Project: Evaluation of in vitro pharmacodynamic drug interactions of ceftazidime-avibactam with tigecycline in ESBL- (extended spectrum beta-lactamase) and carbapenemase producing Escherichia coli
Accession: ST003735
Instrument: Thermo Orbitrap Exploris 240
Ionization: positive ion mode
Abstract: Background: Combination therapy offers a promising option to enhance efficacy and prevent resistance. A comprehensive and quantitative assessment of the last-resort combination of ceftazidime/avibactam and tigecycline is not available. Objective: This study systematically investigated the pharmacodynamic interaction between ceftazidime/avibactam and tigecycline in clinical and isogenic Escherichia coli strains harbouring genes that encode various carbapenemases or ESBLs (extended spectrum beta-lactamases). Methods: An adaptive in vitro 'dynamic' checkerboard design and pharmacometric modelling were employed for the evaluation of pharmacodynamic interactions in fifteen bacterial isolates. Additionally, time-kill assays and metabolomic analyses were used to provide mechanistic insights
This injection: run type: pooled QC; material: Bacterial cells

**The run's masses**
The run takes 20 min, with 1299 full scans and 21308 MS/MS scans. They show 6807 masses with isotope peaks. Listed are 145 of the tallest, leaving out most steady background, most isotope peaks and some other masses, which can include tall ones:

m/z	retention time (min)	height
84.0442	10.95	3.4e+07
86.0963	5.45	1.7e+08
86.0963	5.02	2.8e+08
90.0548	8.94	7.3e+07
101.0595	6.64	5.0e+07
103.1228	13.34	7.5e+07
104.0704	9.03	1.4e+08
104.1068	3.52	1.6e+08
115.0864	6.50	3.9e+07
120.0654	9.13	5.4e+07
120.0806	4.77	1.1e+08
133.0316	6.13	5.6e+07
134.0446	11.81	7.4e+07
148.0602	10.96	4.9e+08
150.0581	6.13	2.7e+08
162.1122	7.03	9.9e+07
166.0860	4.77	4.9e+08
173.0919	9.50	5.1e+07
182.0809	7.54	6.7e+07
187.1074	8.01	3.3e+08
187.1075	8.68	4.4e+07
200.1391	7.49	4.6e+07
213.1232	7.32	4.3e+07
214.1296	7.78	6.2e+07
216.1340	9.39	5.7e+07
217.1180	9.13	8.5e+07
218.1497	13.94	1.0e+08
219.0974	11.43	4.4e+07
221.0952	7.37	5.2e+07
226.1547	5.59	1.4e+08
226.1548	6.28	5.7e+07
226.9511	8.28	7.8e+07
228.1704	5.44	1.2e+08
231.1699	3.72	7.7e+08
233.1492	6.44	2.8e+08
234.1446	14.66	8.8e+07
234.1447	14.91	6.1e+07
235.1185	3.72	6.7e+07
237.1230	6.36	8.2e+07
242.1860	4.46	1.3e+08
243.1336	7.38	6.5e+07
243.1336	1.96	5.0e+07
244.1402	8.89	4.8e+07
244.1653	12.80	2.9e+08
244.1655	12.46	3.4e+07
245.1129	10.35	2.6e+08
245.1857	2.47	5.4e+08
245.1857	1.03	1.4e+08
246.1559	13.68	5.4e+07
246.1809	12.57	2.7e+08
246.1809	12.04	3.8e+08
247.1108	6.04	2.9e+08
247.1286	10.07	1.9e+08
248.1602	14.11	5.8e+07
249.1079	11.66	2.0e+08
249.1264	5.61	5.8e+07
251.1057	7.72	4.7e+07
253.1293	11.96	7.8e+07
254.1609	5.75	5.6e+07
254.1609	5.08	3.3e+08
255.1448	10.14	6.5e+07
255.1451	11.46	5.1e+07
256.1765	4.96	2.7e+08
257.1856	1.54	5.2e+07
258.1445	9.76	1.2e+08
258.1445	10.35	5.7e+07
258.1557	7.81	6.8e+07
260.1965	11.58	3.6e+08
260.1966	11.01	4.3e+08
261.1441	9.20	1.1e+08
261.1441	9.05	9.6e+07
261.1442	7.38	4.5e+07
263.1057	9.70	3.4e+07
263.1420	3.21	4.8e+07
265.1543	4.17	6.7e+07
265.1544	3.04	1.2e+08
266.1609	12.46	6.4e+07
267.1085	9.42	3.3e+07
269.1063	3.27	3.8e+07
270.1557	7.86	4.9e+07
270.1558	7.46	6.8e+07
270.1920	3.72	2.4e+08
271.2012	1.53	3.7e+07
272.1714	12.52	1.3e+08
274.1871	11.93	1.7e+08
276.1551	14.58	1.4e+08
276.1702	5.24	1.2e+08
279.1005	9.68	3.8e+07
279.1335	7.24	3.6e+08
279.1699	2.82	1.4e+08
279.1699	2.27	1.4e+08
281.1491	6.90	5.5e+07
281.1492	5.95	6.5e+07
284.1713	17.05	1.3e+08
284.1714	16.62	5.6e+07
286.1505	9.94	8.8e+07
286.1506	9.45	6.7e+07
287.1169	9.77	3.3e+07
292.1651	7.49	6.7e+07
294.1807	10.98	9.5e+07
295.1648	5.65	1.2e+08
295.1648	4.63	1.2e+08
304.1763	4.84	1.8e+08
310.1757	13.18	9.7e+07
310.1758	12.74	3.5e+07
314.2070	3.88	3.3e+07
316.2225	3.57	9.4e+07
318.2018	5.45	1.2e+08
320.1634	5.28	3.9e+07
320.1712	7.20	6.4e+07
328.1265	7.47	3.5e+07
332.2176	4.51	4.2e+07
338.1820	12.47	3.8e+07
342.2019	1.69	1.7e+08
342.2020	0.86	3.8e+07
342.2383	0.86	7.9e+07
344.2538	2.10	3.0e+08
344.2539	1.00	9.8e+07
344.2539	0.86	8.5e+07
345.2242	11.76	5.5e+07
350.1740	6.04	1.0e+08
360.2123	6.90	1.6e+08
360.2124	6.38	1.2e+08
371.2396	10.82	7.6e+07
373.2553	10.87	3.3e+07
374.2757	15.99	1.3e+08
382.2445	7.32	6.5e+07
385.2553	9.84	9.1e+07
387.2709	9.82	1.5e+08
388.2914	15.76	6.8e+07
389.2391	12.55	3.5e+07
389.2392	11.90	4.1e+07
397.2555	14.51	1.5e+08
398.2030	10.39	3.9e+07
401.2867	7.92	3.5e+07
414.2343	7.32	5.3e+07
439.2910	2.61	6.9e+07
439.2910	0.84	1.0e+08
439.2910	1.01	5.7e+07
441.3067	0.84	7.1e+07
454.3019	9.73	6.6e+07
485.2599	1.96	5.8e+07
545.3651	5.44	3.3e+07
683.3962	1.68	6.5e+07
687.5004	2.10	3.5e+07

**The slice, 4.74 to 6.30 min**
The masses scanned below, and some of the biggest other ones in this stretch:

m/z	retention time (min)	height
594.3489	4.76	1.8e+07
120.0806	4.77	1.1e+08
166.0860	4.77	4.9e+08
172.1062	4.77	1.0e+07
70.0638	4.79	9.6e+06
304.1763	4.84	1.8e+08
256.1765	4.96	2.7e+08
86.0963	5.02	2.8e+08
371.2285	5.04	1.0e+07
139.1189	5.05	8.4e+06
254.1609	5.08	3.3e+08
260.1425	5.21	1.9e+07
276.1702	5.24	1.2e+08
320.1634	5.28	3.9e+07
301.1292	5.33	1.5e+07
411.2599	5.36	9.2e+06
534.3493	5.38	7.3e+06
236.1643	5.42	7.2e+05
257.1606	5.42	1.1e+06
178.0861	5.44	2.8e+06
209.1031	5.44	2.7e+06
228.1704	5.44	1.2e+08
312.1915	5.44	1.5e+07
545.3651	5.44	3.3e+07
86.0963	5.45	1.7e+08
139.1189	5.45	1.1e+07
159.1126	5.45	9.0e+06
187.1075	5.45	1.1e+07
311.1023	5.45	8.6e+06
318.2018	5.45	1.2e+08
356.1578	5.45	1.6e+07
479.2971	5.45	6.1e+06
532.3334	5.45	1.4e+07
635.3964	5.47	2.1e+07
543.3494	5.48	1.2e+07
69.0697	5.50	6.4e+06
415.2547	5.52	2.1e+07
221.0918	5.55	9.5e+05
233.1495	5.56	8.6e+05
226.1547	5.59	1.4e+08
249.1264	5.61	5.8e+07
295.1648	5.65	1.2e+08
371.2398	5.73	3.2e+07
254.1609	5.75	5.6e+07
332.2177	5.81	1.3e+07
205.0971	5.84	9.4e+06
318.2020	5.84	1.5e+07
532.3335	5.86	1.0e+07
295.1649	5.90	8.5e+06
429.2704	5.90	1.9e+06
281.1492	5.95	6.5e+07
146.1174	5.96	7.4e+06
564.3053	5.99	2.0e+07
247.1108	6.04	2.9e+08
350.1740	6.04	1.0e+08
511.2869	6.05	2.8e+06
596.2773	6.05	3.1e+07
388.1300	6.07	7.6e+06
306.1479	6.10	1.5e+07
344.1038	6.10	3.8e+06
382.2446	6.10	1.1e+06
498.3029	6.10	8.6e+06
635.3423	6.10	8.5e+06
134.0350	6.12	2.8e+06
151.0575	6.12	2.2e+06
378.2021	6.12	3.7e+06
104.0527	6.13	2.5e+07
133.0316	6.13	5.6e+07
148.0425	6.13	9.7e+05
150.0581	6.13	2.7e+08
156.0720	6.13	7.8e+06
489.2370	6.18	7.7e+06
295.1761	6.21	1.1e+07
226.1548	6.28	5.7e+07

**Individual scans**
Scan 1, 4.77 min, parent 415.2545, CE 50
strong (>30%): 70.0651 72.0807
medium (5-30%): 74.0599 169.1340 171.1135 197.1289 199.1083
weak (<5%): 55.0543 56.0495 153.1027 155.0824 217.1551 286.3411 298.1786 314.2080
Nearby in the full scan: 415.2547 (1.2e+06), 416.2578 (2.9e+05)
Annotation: C19H35N4O6+; most likely C19H34N4O6 as [M+H]+. No structure assigned. Estimated probability 1.00. Likely class: Polypeptides.
Peak assignments: 217.1551 = C10H21N2O3+ (loss of C9H14N2O3) | 199.1083 = C9H15N2O3+ | 197.1289 = C10H17N2O2+ | 171.1135 = C8H15N2O2+ | 169.1340 = C9H17N2O+ | 74.0599 = C3H8NO+ | 72.0807 = C4H10N+ | 70.0651 = C4H8N+ | 55.0543 = C4H7+
Structure candidates for C19H34N4O6 [M+H]+, most likely first: CC(C)C(NC(=O)C(NC(=O)C1CCCN1C(=O)C(N)C(C)O)C(C)C)C(=O)O (in silico) 0.21 | other 0.79

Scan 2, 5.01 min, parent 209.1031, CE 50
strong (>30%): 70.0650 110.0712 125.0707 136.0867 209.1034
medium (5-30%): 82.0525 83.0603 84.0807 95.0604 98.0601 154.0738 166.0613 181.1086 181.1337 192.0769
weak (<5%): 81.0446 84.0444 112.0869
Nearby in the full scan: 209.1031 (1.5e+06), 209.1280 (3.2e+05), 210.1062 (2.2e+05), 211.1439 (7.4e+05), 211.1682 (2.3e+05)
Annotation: The ion is C9H13N4O2+. Estimated probability 0.99. Likely class: Carboxylic acids and derivatives.
Peak assignments: 209.1034 = C9H13N4O2+ (precursor) | 192.0769 = C9H10N3O2+ (loss of NH3) | 181.1086 = C8H13N4O+ (loss of CO) | 166.0613 = C7H8N3O2+ (loss of C2H5N) | 154.0738 = C7H10N2O2+• | 136.0867 = C7H10N3+ (loss of C2H3NO2) | 125.0707 = C6H9N2O+ (loss of C3H4N2O) | 112.0869 = C5H10N3+ (loss of C4H3NO2) | 110.0712 = C5H8N3+ (loss of C4H5NO2) | 98.0601 = C5H8NO+ (loss of C4H5N3O) | 95.0604 = C5H7N2+ (loss of C4H6N2O2) | 84.0807 = C5H10N+ (loss of C4H3N3O2) | 84.0444 = C4H6NO+ (loss of C5H7N3O) | 83.0603 = C4H7N2+ (loss of C5H6N2O2) | 81.0446 = C4H5N2+ (loss of C5H8N2O2) | 70.0650 = C4H8N+ (loss of C5H5N3O2)

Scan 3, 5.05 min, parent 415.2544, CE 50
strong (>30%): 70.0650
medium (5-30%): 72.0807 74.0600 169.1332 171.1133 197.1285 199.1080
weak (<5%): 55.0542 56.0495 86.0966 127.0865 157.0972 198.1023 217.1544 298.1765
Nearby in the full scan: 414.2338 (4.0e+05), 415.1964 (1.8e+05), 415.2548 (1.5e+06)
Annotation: C19H35N4O6+; most likely C19H34N4O6 as [M+H]+. No structure assigned. Estimated probability 1.00.
Peak assignments: 199.1080 = C9H15N2O3+ | 197.1285 = C10H17N2O2+ | 171.1133 = C8H15N2O2+ | 169.1332 = C9H17N2O+ | 86.0966 = C5H12N+ | 74.0600 = C3H8NO+ | 72.0807 = C4H10N+ | 70.0650 = C4H8N+
Structure candidates for C19H34N4O6 [M+H]+, most likely first: CC(C)C(NC(=O)C(NC(=O)C1CCCN1C(=O)C(N)C(C)O)C(C)C)C(=O)O (in silico) 0.21 | other 0.79

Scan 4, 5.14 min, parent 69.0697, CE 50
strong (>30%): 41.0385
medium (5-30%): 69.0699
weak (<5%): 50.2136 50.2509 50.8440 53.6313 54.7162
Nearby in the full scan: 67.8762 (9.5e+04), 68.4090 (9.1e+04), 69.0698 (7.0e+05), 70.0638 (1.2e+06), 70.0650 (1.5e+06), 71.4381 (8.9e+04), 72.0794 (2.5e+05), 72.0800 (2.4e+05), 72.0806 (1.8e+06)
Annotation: The ion is C5H9+. A better scan would help confirm this. Estimated probability 0.93.
Peak assignments: 69.0699 = C5H9+ (precursor) | 41.0385 = C3H5+ (loss of C2H4)

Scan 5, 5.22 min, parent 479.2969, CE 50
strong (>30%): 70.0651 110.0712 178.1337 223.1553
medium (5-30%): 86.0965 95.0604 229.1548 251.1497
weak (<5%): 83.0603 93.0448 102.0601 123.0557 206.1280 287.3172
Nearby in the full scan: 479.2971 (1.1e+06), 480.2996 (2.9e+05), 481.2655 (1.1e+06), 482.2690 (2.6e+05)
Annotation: The ion is C23H39N6O5+. Estimated probability 1.00.
Peak assignments: 251.1497 = C12H19N4O2+ | 229.1548 = C11H21N2O3+ | 223.1553 = C11H19N4O+ | 178.1337 = C10H16N3+ | 110.0712 = C5H8N3+ | 95.0604 = C5H7N2+ | 93.0448 = C5H5N2+ | 86.0965 = C5H12N+ | 83.0603 = C4H7N2+ | 70.0651 = C4H8N+

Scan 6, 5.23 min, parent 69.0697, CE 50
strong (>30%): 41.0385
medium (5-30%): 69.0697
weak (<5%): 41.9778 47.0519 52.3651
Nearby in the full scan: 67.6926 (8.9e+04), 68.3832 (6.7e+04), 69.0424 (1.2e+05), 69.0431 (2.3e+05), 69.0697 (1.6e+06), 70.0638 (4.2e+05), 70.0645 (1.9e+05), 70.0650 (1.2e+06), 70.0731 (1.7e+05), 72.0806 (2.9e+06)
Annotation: Ion formula probably C5H9+. Estimated probability 0.88.
Peak assignments: 69.0697 = C5H9+ (precursor) | 41.0385 = C3H5+ (loss of C2H4)

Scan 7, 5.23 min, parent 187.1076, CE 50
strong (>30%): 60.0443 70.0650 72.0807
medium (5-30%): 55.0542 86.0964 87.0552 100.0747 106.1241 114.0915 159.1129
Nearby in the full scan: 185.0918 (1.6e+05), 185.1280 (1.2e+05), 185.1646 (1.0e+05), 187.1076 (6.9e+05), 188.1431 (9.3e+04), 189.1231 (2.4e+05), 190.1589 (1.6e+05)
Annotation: The ion is C8H15N2O3+. Estimated probability 1.00. Likely class: Carboxylic acids and derivatives. Possibly formed in the source.
Peak assignments: 159.1129 = C7H15N2O2+ (loss of CO) | 114.0915 = C6H12NO+ (loss of C2H3NO2) | 100.0747 = C5H10NO+ (loss of C3H5NO2) | 87.0552 = C3H7N2O+ (loss of C5H8O2) | 86.0964 = C5H12N+ (loss of C3H3NO3) | 72.0807 = C4H10N+ (loss of C4H5NO3) | 70.0650 = C4H8N+ (loss of C4H7NO3) | 60.0443 = C2H6NO+ (loss of C6H9NO2) | 55.0542 = C4H7+ (loss of C4H8N2O3)

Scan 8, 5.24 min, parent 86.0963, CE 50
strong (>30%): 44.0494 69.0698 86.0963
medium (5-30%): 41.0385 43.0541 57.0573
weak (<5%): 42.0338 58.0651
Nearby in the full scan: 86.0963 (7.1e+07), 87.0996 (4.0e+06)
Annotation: The ion is C5H12N+. Possibly formed in the source. Estimated probability 1.00.
Peak assignments: 86.0963 = C5H12N+ (precursor) | 69.0698 = C5H9+ (loss of NH3) | 58.0651 = C3H8N+ (loss of C2H4) | 44.0494 = C2H6N+ (loss of C3H6) | 43.0541 = C3H7+ (loss of C2H5N) | 42.0338 = C2H4N+ (loss of C3H8) | 41.0385 = C3H5+ (loss of C2H7N)

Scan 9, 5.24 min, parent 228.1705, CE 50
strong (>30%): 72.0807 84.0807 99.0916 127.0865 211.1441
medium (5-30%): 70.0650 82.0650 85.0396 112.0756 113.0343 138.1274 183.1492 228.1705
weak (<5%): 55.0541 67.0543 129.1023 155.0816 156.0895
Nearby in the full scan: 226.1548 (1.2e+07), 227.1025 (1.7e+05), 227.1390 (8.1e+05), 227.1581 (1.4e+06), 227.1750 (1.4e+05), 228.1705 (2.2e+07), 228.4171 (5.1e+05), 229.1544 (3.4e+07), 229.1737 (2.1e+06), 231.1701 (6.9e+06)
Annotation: The ion is C11H22N3O2+. Estimated probability 0.97. Likely class: Carboxylic acids and derivatives.
Peak assignments: 228.1705 = C11H22N3O2+ (precursor) | 211.1441 = C11H19N2O2+ (loss of NH3) | 183.1492 = C10H19N2O+ (loss of CH3NO) | 138.1274 = C9H16N+ (loss of C2H6N2O2) | 129.1023 = C6H13N2O+ (loss of C5H9NO) | 127.0865 = C6H11N2O+ (loss of C5H11NO) | 113.0343 = C4H5N2O2+ (loss of C7H17N) | 112.0756 = C6H10NO+ (loss of C5H12N2O) | 99.0916 = C5H11N2+ (loss of C6H11NO2) | 85.0396 = C3H5N2O+ (loss of C8H17NO) | 84.0807 = C5H10N+ (loss of C6H12N2O2) | 82.0650 = C5H8N+ (loss of C6H14N2O2) | 72.0807 = C4H10N+ (loss of C7H12N2O2) | 70.0650 = C4H8N+ (loss of C7H14N2O2) | 67.0543 = C5H7+ (loss of C6H15N3O2) | 55.0541 = C4H7+ (loss of C7H15N3O2)

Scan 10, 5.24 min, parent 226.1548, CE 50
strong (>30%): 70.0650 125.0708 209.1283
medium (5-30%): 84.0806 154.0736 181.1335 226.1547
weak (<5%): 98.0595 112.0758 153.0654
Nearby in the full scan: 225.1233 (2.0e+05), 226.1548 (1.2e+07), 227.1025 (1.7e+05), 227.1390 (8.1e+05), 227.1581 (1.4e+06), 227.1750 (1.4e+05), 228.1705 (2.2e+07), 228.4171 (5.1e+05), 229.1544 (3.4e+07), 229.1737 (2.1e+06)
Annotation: C11H20N3O2+; most likely C11H19N3O2 as [M+H]+. No structure assigned. Estimated probability 0.83. Likely class: Carboxylic acids and derivatives.
Peak assignments: 226.1547 = C11H20N3O2+ (precursor) | 209.1283 = C11H17N2O2+ (loss of NH3) | 181.1335 = C10H17N2O+ (loss of CH3NO) | 154.0736 = C7H10N2O2+• | 125.0708 = C6H9N2O+ (loss of C5H11NO) | 112.0758 = C6H10NO+ (loss of C5H10N2O) | 84.0806 = C5H10N+ (loss of C6H10N2O2) | 70.0650 = C4H8N+ (loss of C7H12N2O2)

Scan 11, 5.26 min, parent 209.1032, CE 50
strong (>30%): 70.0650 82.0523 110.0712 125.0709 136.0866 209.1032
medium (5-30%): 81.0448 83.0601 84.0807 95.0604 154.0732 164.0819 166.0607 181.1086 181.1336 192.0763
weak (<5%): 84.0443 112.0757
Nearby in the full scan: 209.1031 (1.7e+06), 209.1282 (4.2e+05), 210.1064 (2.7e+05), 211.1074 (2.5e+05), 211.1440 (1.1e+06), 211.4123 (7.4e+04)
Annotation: The ion is C9H13N4O2+. Estimated probability 0.99. Likely class: Carboxylic acids and derivatives.
Peak assignments: 209.1032 = C9H13N4O2+ (precursor) | 192.0763 = C9H10N3O2+ (loss of NH3) | 181.1086 = C8H13N4O+ (loss of CO) | 166.0607 = C7H8N3O2+ (loss of C2H5N) | 164.0819 = C8H10N3O+ (loss of CH3NO) | 154.0732 = C7H10N2O2+• | 136.0866 = C7H10N3+ (loss of C2H3NO2) | 125.0709 = C6H9N2O+ (loss of C3H4N2O) | 110.0712 = C5H8N3+ (loss of C4H5NO2) | 95.0604 = C5H7N2+ (loss of C4H6N2O2) | 84.0807 = C5H10N+ (loss of C4H3N3O2) | 84.0443 = C4H6NO+ (loss of C5H7N3O) | 83.0601 = C4H7N2+ (loss of C5H6N2O2) | 81.0448 = C4H5N2+ (loss of C5H8N2O2) | 70.0650 = C4H8N+ (loss of C5H5N3O2)

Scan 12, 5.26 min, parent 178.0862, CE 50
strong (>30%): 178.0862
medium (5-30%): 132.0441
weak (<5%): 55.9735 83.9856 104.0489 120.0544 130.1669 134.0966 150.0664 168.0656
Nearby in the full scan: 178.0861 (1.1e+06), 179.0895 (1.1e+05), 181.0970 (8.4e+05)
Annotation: The ion is C10H12NO2+. Estimated probability 0.97.
Peak assignments: 178.0862 = C10H12NO2+ (precursor) | 150.0664 = C9H10O2+• | 134.0966 = C9H12N+ (loss of CO2) | 132.0441 = C8H6NO+ (loss of C2H6O) | 104.0489 = C7H6N+ (loss of C3H6O2)

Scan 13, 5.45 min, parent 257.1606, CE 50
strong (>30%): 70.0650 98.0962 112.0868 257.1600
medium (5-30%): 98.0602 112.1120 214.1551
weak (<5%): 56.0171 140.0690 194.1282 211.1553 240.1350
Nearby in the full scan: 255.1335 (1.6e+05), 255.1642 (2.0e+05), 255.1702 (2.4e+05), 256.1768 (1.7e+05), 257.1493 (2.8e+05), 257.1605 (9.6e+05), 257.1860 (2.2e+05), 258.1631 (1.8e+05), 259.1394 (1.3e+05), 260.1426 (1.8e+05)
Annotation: C11H21N4O3+; most likely C11H20N4O3 as [M+H]+. No structure assigned. Estimated probability 0.82. Likely class: Carboxylic acids and derivatives.
Peak assignments: 257.1600 = C11H21N4O3+ (precursor) | 214.1551 = C10H20N3O2+ (loss of HNCO) | 112.1120 = C7H14N+ (loss of C4H7N3O3) | 112.0868 = C5H10N3+ (loss of C6H11NO3) | 98.0962 = C6H12N+ (loss of C5H9N3O3) | 98.0602 = C5H8NO+ (loss of C6H13N3O2) | 70.0650 = C4H8N+ (loss of C7H13N3O3)

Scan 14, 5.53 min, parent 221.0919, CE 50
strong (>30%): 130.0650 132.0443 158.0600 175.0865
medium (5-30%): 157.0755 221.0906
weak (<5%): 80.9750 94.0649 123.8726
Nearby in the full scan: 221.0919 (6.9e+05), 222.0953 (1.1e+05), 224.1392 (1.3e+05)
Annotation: C11H13N2O3+; most likely C11H12N2O3 as [M+H]+. No structure assigned. Estimated probability 0.95. Likely class: Indoles and derivatives.
Peak assignments: 221.0906 = C11H13N2O3+ (precursor) | 175.0865 = C10H11N2O+ (loss of CH2O2) | 158.0600 = C10H8NO+ (loss of CH5NO2) | 157.0755 = C10H9N2+ (loss of CH2O2 + H2O) | 132.0443 = C8H6NO+ (loss of C3H7NO2) | 130.0650 = C9H8N+ (loss of C2H5NO3) | 94.0649 = C6H8N+ (loss of C5H5NO3)
Structure candidates for C11H12N2O3 [M+H]+, most likely first: Oxindolylalanine, NC(CC1C(=O)Nc2ccccc21)C(=O)O 0.37 | O=C(O)C1CC2c3ccccc3NOC2N1 0.04 | 2-(3-amino-2-oxo-3,4-dihydro-1H-quinolin-4-yl)acetic acid, NC1C(=O)Nc2ccccc2C1CC(=O)O 0.04 | O=C(O)C1CC2(O)c3ccccc3NC2N1 0.03 | other 0.52

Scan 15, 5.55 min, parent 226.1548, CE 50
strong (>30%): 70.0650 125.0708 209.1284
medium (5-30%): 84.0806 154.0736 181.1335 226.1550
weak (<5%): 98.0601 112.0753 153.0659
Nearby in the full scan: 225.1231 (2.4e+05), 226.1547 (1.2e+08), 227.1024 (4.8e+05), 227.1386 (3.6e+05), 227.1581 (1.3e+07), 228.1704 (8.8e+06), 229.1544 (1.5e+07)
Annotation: The ion is C11H20N3O2+. Estimated probability 0.99. Likely class: Carboxylic acids and derivatives.
Peak assignments: 226.1550 = C11H20N3O2+ (precursor) | 209.1284 = C11H17N2O2+ (loss of NH3) | 181.1335 = C10H17N2O+ (loss of CH3NO) | 154.0736 = C7H10N2O2+• | 125.0708 = C6H9N2O+ (loss of C5H11NO) | 84.0806 = C5H10N+ (loss of C6H10N2O2) | 70.0650 = C4H8N+ (loss of C7H12N2O2)

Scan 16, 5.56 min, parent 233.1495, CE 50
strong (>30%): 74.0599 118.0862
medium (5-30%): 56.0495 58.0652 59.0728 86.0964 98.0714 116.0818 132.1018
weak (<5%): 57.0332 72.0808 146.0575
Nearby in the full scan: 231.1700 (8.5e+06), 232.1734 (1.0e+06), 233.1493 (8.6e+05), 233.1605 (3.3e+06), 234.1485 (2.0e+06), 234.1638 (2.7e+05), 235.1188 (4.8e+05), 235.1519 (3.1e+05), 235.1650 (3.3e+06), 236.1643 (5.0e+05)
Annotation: C10H21N2O4+; most likely C10H20N2O4 as [M+H]+. No structure assigned. Estimated probability 0.98.
Peak assignments: 132.1018 = C6H14NO2+ (loss of C4H7NO2) | 118.0862 = C5H12NO2+ (loss of C5H9NO2) | 86.0964 = C5H12N+ (loss of C5H9NO4) | 74.0599 = C3H8NO+ (loss of C7H13NO3) | 58.0652 = C3H8N+ (loss of C7H13NO4) | 56.0495 = C3H6N+ (loss of C7H15NO4)
Structure candidates for C10H20N2O4 [M+H]+, most likely first: Threonylleucine, CC(C)CC(NC(=O)C(N)C(C)O)C(=O)O 0.07 | Thr-Ile, CCC(C)C(NC(=O)C(N)C(C)O)C(=O)O 0.03 | other 0.90

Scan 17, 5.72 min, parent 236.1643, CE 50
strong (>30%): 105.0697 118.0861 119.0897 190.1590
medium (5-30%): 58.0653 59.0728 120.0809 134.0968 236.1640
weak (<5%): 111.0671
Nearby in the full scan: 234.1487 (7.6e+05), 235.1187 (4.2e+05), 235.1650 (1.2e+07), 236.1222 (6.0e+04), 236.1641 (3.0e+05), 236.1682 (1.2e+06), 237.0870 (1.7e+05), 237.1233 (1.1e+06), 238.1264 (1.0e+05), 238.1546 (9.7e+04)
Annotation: Ion formula probably C14H22NO2+. This spectrum alone may not be enough to confirm it. Estimated probability 0.78. The spectrum may be mixed.
Peak assignments: 236.1640 = C14H22NO2+ (precursor) | 190.1590 = C13H20N+ (loss of CH2O2) | 134.0968 = C9H12N+ (loss of C5H10O2) | 120.0809 = C8H10N+ (loss of C6H12O2) | 118.0861 = C5H12NO2+ (loss of C9H10) | 105.0697 = C8H9+ (loss of C6H13NO2) | 58.0653 = C3H8N+ (loss of C11H14O2)
Structure candidates for C14H21NO2 [M+H]+, most likely first: 4-methyl-2-(2-phenylethylamino)pentanoic acid, CC(C)CC(NCCc1ccccc1)C(=O)O 0.27 | other 0.73

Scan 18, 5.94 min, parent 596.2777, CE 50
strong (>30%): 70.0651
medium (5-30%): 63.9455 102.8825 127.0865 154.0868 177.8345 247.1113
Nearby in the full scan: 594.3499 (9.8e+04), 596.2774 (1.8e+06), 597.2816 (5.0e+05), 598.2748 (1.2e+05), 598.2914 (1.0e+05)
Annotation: Formula C30H35F2N7O4 ([M+H]+), rings plus double bonds: 16. No structure assigned.
Peak assignments: 127.0865 = C6H11N2O+ | 70.0651 = C4H8N+

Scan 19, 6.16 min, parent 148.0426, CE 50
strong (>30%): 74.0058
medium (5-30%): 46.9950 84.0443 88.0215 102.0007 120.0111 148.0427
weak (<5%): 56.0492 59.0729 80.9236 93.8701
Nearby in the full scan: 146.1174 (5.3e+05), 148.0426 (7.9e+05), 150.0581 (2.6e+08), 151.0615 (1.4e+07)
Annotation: The ion is C5H10NO2S+. Estimated probability 0.99.
Peak assignments: 148.0427 = C5H10NO2S+ (precursor) | 120.0111 = C3H6NO2S+ (loss of C2H4) | 102.0007 = C3H4NOS+ (loss of C2H6O) | 88.0215 = C3H6NS+ (loss of C2H4O2) | 84.0443 = C4H6NO+ (loss of CH4OS) | 74.0058 = C2H4NS+ (loss of C3H6O2) | 46.9950 = CH3S+ (loss of C4H7NO2)

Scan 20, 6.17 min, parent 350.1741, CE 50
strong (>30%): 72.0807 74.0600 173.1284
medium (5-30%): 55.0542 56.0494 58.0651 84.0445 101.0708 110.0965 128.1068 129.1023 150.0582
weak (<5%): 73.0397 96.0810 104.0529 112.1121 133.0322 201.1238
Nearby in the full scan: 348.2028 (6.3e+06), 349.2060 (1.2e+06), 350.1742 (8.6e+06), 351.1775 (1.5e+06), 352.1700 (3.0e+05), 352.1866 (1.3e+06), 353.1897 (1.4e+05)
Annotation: [M+H]+ of C14H27N3O5S; a weak lead is Thr-Val-Met, CSCCC(NC(=O)C(NC(=O)C(N)C(C)O)C(C)C)C(=O)O or something close to it. Estimated probability 0.68. Likely class: Carboxylic acids and derivatives.
Peak assignments: 201.1238 = C9H17N2O3+ (loss of C5H11NO2S) | 173.1284 = C8H17N2O2+ (loss of C6H11NO3S) | 150.0582 = C5H12NO2S+ | 129.1023 = C6H13N2O+ | 128.1068 = C7H14NO+ | 110.0965 = C7H12N+ | 104.0529 = C4H10NS+ | 101.0708 = C4H9N2O+ | 84.0445 = C4H6NO+ | 74.0600 = C3H8NO+ | 72.0807 = C4H10N+ | 58.0651 = C3H8N+ | 56.0494 = C3H6N+ | 55.0542 = C4H7+

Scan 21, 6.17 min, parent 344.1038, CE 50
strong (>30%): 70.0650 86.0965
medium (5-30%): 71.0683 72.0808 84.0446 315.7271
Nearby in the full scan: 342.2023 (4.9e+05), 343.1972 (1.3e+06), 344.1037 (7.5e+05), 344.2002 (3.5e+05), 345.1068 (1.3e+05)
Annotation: [M+K]+ of C12H23N3O4S; a weak lead is Val-Gly-Met, CSCCC(NC(=O)CNC(=O)C(N)C(C)C)C(=O)O or something close to it. This ion alone may not settle the call. Estimated probability 0.50.
Peak assignments: 86.0965 = C5H12N+ | 84.0446 = C4H6NO+ | 72.0808 = C4H10N+ | 70.0650 = C4H8N+

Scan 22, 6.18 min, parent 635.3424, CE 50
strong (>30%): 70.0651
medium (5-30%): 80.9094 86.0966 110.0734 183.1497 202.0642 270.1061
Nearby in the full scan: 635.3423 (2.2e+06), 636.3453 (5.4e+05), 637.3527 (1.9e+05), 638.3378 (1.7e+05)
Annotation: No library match. No formula scored well. Small ions: 86.0966 C5H12N+, 70.0651 C4H8N+.

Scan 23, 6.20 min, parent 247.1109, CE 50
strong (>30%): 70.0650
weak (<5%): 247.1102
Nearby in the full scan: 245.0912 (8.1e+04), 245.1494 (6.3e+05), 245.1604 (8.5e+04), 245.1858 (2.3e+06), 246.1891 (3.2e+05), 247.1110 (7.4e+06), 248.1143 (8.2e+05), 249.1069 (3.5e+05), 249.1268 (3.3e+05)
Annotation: [M+H]+ of C10H18N2O3S; probably Methionylproline, CSCCC(N)C(=O)N1CCCC1C(=O)O or a near isomer. Estimated probability 0.73. Likely class: Carboxylic acids and derivatives.
Peak assignments: 247.1102 = C10H19N2O3S+ (precursor) | 70.0650 = C4H8N+ (loss of C6H11NO3S)

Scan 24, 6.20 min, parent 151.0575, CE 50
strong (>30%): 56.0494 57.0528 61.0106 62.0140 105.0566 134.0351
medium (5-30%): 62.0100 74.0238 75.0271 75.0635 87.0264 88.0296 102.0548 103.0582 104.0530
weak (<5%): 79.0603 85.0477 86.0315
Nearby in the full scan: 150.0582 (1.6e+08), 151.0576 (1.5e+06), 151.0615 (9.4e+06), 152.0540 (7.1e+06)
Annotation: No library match. No formula scored well. Small ions: 74.0238 C2H4NO2+, 56.0494 C3H6N+. The spectrum may be mixed.

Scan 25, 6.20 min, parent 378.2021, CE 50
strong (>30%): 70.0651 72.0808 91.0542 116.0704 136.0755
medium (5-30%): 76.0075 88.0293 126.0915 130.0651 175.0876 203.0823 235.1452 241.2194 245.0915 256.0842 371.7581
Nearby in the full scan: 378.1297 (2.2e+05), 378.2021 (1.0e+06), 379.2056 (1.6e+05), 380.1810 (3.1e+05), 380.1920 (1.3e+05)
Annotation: [M+H]+ of C19H27N3O5; a weak lead is Val-Tyr-Pro, CC(C)C(N)C(=O)NC(Cc1ccc(O)cc1)C(=O)N1CCCC1C(=O)O or something close to it. Estimated probability 0.51. Likely class: Carboxylic acids and derivatives.
Peak assignments: 245.0915 = C13H13N2O3+ (loss of C6H15NO2) | 203.0823 = C11H11N2O2+ (loss of C8H17NO3) | 136.0755 = C8H10NO+ | 130.0651 = C9H8N+ | 126.0915 = C7H12NO+ | 116.0704 = C5H10NO2+ | 91.0542 = C7H7+ | 72.0808 = C4H10N+ | 70.0651 = C4H8N+

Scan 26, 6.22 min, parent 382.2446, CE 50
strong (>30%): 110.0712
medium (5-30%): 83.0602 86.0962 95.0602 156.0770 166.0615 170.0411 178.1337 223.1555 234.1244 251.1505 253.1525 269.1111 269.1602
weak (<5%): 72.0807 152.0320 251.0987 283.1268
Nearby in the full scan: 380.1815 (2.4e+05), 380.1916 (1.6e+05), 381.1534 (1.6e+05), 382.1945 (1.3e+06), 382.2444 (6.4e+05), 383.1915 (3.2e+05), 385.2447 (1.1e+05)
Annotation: C18H32N5O4+; most likely C18H31N5O4 as [M+H]+. No structure assigned. Estimated probability 0.96. Likely class: Polypeptides. The spectrum may be mixed.
Peak assignments: 269.1602 = C12H21N4O3+ (loss of C6H11NO) | 269.1111 = C10H15N5O4+• | 253.1525 = C11H19N5O2+• | 251.1505 = C12H19N4O2+ (loss of C6H13NO2) | 223.1555 = C11H19N4O+ (loss of C7H13NO3) | 178.1337 = C10H16N3+ | 166.0615 = C7H8N3O2+ | 156.0770 = C6H10N3O2+ | 110.0712 = C5H8N3+ | 95.0602 = C5H7N2+ | 86.0962 = C5H12N+ | 83.0602 = C4H7N2+ | 72.0807 = C4H10N+
Structure candidates for C18H31N5O4 [M+H]+, most likely first: CC(C)CC(N)C(=O)NC(Cc1cnc[nH]1)C(=O)NC(CC(C)C)C(=O)O 0.15 | CCC(C)C(NC(=O)C(Cc1cnc[nH]1)NC(=O)C(N)CC(C)C)C(=O)O 0.09 | CCC(C)C(N)C(=O)NC(Cc1cnc[nH]1)C(=O)NC(CC(C)C)C(=O)O 0.05 | CCC(C)C(N)C(=O)NC(Cc1cnc[nH]1)C(=O)NC(C(=O)O)C(C)CC 0.04 | other 0.67

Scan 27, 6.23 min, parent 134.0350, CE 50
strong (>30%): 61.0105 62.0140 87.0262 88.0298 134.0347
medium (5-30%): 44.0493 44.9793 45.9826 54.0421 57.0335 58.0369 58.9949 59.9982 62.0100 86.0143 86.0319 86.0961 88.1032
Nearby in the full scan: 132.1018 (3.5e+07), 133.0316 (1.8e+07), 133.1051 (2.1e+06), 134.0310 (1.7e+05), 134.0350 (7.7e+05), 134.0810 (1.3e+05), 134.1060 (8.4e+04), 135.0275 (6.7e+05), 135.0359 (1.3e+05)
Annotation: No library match. No formula scored well. Precursor loses CH2O2 to 88.0298, CH4S to 86.0319. Small ions: 57.0335 C3H5O+, 44.0493 C2H6N+.

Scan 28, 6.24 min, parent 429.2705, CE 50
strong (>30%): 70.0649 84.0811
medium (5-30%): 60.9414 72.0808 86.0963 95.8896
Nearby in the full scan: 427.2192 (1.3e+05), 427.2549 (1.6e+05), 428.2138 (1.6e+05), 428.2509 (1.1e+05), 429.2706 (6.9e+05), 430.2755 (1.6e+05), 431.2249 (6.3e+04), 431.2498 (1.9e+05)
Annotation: [2M+H]+ of C10H18N2O3; a weak lead is H-Pro-Val-OH, CC(C)C(NC(=O)C1CCCN1)C(=O)O or something close to it. Estimated probability 0.68. Likely class: Carboxylic acids and derivatives. This ion alone may not settle the call.
Peak assignments: 86.0963 = C5H12N+ | 84.0811 = C5H10N+ | 72.0808 = C4H10N+ | 70.0649 = C4H8N+

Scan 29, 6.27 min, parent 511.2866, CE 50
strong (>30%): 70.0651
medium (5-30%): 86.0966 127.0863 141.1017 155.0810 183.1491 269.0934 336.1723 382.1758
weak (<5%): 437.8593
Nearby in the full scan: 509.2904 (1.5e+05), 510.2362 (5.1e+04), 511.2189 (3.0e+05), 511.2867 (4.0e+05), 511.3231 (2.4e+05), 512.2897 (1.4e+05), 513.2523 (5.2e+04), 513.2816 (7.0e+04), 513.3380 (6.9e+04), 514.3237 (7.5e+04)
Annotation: C23H39N6O7+; most likely C23H38N6O7 as [M+H]+. No structure assigned. Estimated probability 0.85. The spectrum may be mixed.
Peak assignments: 382.1758 = C21H24N3O4+ | 183.1491 = C10H19N2O+ | 155.0810 = C7H11N2O2+ | 141.1017 = C7H13N2O+ | 127.0863 = C6H11N2O+ | 86.0966 = C5H12N+ | 70.0651 = C4H8N+

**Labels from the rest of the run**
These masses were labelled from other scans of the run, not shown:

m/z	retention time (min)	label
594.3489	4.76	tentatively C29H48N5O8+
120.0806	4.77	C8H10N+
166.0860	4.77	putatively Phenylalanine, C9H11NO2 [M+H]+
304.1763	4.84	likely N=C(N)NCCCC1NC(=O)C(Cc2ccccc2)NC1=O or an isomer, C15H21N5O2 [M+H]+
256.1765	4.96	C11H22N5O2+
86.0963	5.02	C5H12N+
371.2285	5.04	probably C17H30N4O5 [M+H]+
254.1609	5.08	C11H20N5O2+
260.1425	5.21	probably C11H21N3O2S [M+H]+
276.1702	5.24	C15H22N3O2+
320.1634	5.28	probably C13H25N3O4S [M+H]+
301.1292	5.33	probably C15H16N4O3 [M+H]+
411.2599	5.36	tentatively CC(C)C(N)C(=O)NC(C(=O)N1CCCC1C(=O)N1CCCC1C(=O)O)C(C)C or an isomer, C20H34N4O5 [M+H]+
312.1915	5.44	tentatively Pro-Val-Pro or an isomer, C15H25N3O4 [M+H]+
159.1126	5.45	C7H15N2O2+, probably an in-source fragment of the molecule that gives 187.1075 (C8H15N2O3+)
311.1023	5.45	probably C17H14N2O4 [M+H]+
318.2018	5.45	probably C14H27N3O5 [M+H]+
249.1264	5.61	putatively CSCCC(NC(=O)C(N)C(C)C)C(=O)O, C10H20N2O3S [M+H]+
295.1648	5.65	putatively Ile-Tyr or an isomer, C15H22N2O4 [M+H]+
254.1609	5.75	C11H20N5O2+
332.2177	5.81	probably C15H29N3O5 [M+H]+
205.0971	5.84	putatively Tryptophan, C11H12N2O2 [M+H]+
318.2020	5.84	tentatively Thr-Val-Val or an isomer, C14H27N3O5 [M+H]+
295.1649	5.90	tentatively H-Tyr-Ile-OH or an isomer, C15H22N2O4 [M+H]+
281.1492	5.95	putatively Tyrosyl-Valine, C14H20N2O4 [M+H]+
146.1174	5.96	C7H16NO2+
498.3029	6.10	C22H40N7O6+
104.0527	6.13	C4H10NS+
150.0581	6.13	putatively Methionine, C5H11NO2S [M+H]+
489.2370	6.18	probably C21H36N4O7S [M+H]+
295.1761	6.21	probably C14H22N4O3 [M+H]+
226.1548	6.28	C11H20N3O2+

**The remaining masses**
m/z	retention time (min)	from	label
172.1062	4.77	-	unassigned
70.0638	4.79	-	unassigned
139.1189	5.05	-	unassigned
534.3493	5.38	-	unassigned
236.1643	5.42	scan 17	tentatively C14H22NO2+ (the spectrum may be mixed)
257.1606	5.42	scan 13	probably C11H20N4O3 [M+H]+
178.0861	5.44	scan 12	C10H12NO2+
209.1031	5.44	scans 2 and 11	C9H13N4O2+
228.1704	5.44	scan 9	C11H22N3O2+
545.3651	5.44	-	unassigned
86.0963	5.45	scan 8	C5H12N+
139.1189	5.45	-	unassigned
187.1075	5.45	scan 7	C8H15N2O3+
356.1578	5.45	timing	probably [M+K]+ of the molecule that gives 318.2018 (C14H27N3O5)
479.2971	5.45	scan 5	C23H39N6O5+
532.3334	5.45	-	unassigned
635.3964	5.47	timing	probably [2M+H]+ of the molecule that gives 318.2018 (C14H27N3O5)
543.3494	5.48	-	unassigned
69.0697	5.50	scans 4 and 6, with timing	C5H9+, probably an in-source fragment of the molecule that gives 86.0963 (C5H12N+)
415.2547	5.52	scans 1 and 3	probably C19H34N4O6 [M+H]+
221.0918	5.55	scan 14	probably C11H12N2O3 [M+H]+
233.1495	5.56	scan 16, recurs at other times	probably C10H20N2O4 [M+H]+ (perhaps background, or a peak's tail)
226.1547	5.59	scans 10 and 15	probably C11H19N3O2 [M+H]+
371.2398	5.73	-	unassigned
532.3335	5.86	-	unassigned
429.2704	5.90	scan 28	tentatively H-Pro-Val-OH or an isomer, C10H18N2O3 [2M+H]+
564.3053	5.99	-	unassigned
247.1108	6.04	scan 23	likely Methionylproline or an isomer, C10H18N2O3S [M+H]+
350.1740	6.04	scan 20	tentatively Thr-Val-Met or an isomer, C14H27N3O5S [M+H]+
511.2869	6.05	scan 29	probably C23H38N6O7 [M+H]+ (the spectrum may be mixed)
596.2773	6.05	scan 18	probably C30H35F2N7O4 [M+H]+
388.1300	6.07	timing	probably [M+K]+ of the molecule that gives 350.1740 (tentatively Thr-Val-Met or an isomer)
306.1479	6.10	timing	probably [M+H]+ of the molecule that gives 344.1038 (tentatively Val-Gly-Met or an isomer)
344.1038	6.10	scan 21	tentatively Val-Gly-Met or an isomer, C12H23N3O4S [M+K]+
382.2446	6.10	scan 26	probably C18H31N5O4 [M+H]+ (the spectrum may be mixed)
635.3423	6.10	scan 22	unassigned
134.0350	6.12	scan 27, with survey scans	probably an isotope peak of 133.0316
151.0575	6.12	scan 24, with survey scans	probably an isotope peak of 150.0581
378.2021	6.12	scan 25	tentatively Val-Tyr-Pro or an isomer, C19H27N3O5 [M+H]+
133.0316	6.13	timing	probably [M+H-NH3]+ of the molecule that gives 150.0581 (putatively Methionine)
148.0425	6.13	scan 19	C5H10NO2S+
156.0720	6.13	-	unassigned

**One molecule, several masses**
- At 5.45 min, 3 masses probably come from one molecule, C14H27N3O5: 318.2018 [M+H]+, 356.1578 [M+K]+ and 635.3964 [2M+H]+.
- At 6.04 min, 2 masses probably come from one molecule, tentatively Thr-Val-Met or an isomer (C14H27N3O5S): 350.1740 [M+H]+ and 388.1300 [M+K]+.
- At 6.10 min, 2 masses probably come from one molecule, tentatively Val-Gly-Met or an isomer (C12H23N3O4S): 344.1038 [M+K]+ and 306.1479 [M+H]+.
- At 6.13 min, 2 masses probably come from one molecule, putatively Methionine (C5H11NO2S): 150.0581 [M+H]+ and 133.0316 [M+H-NH3]+.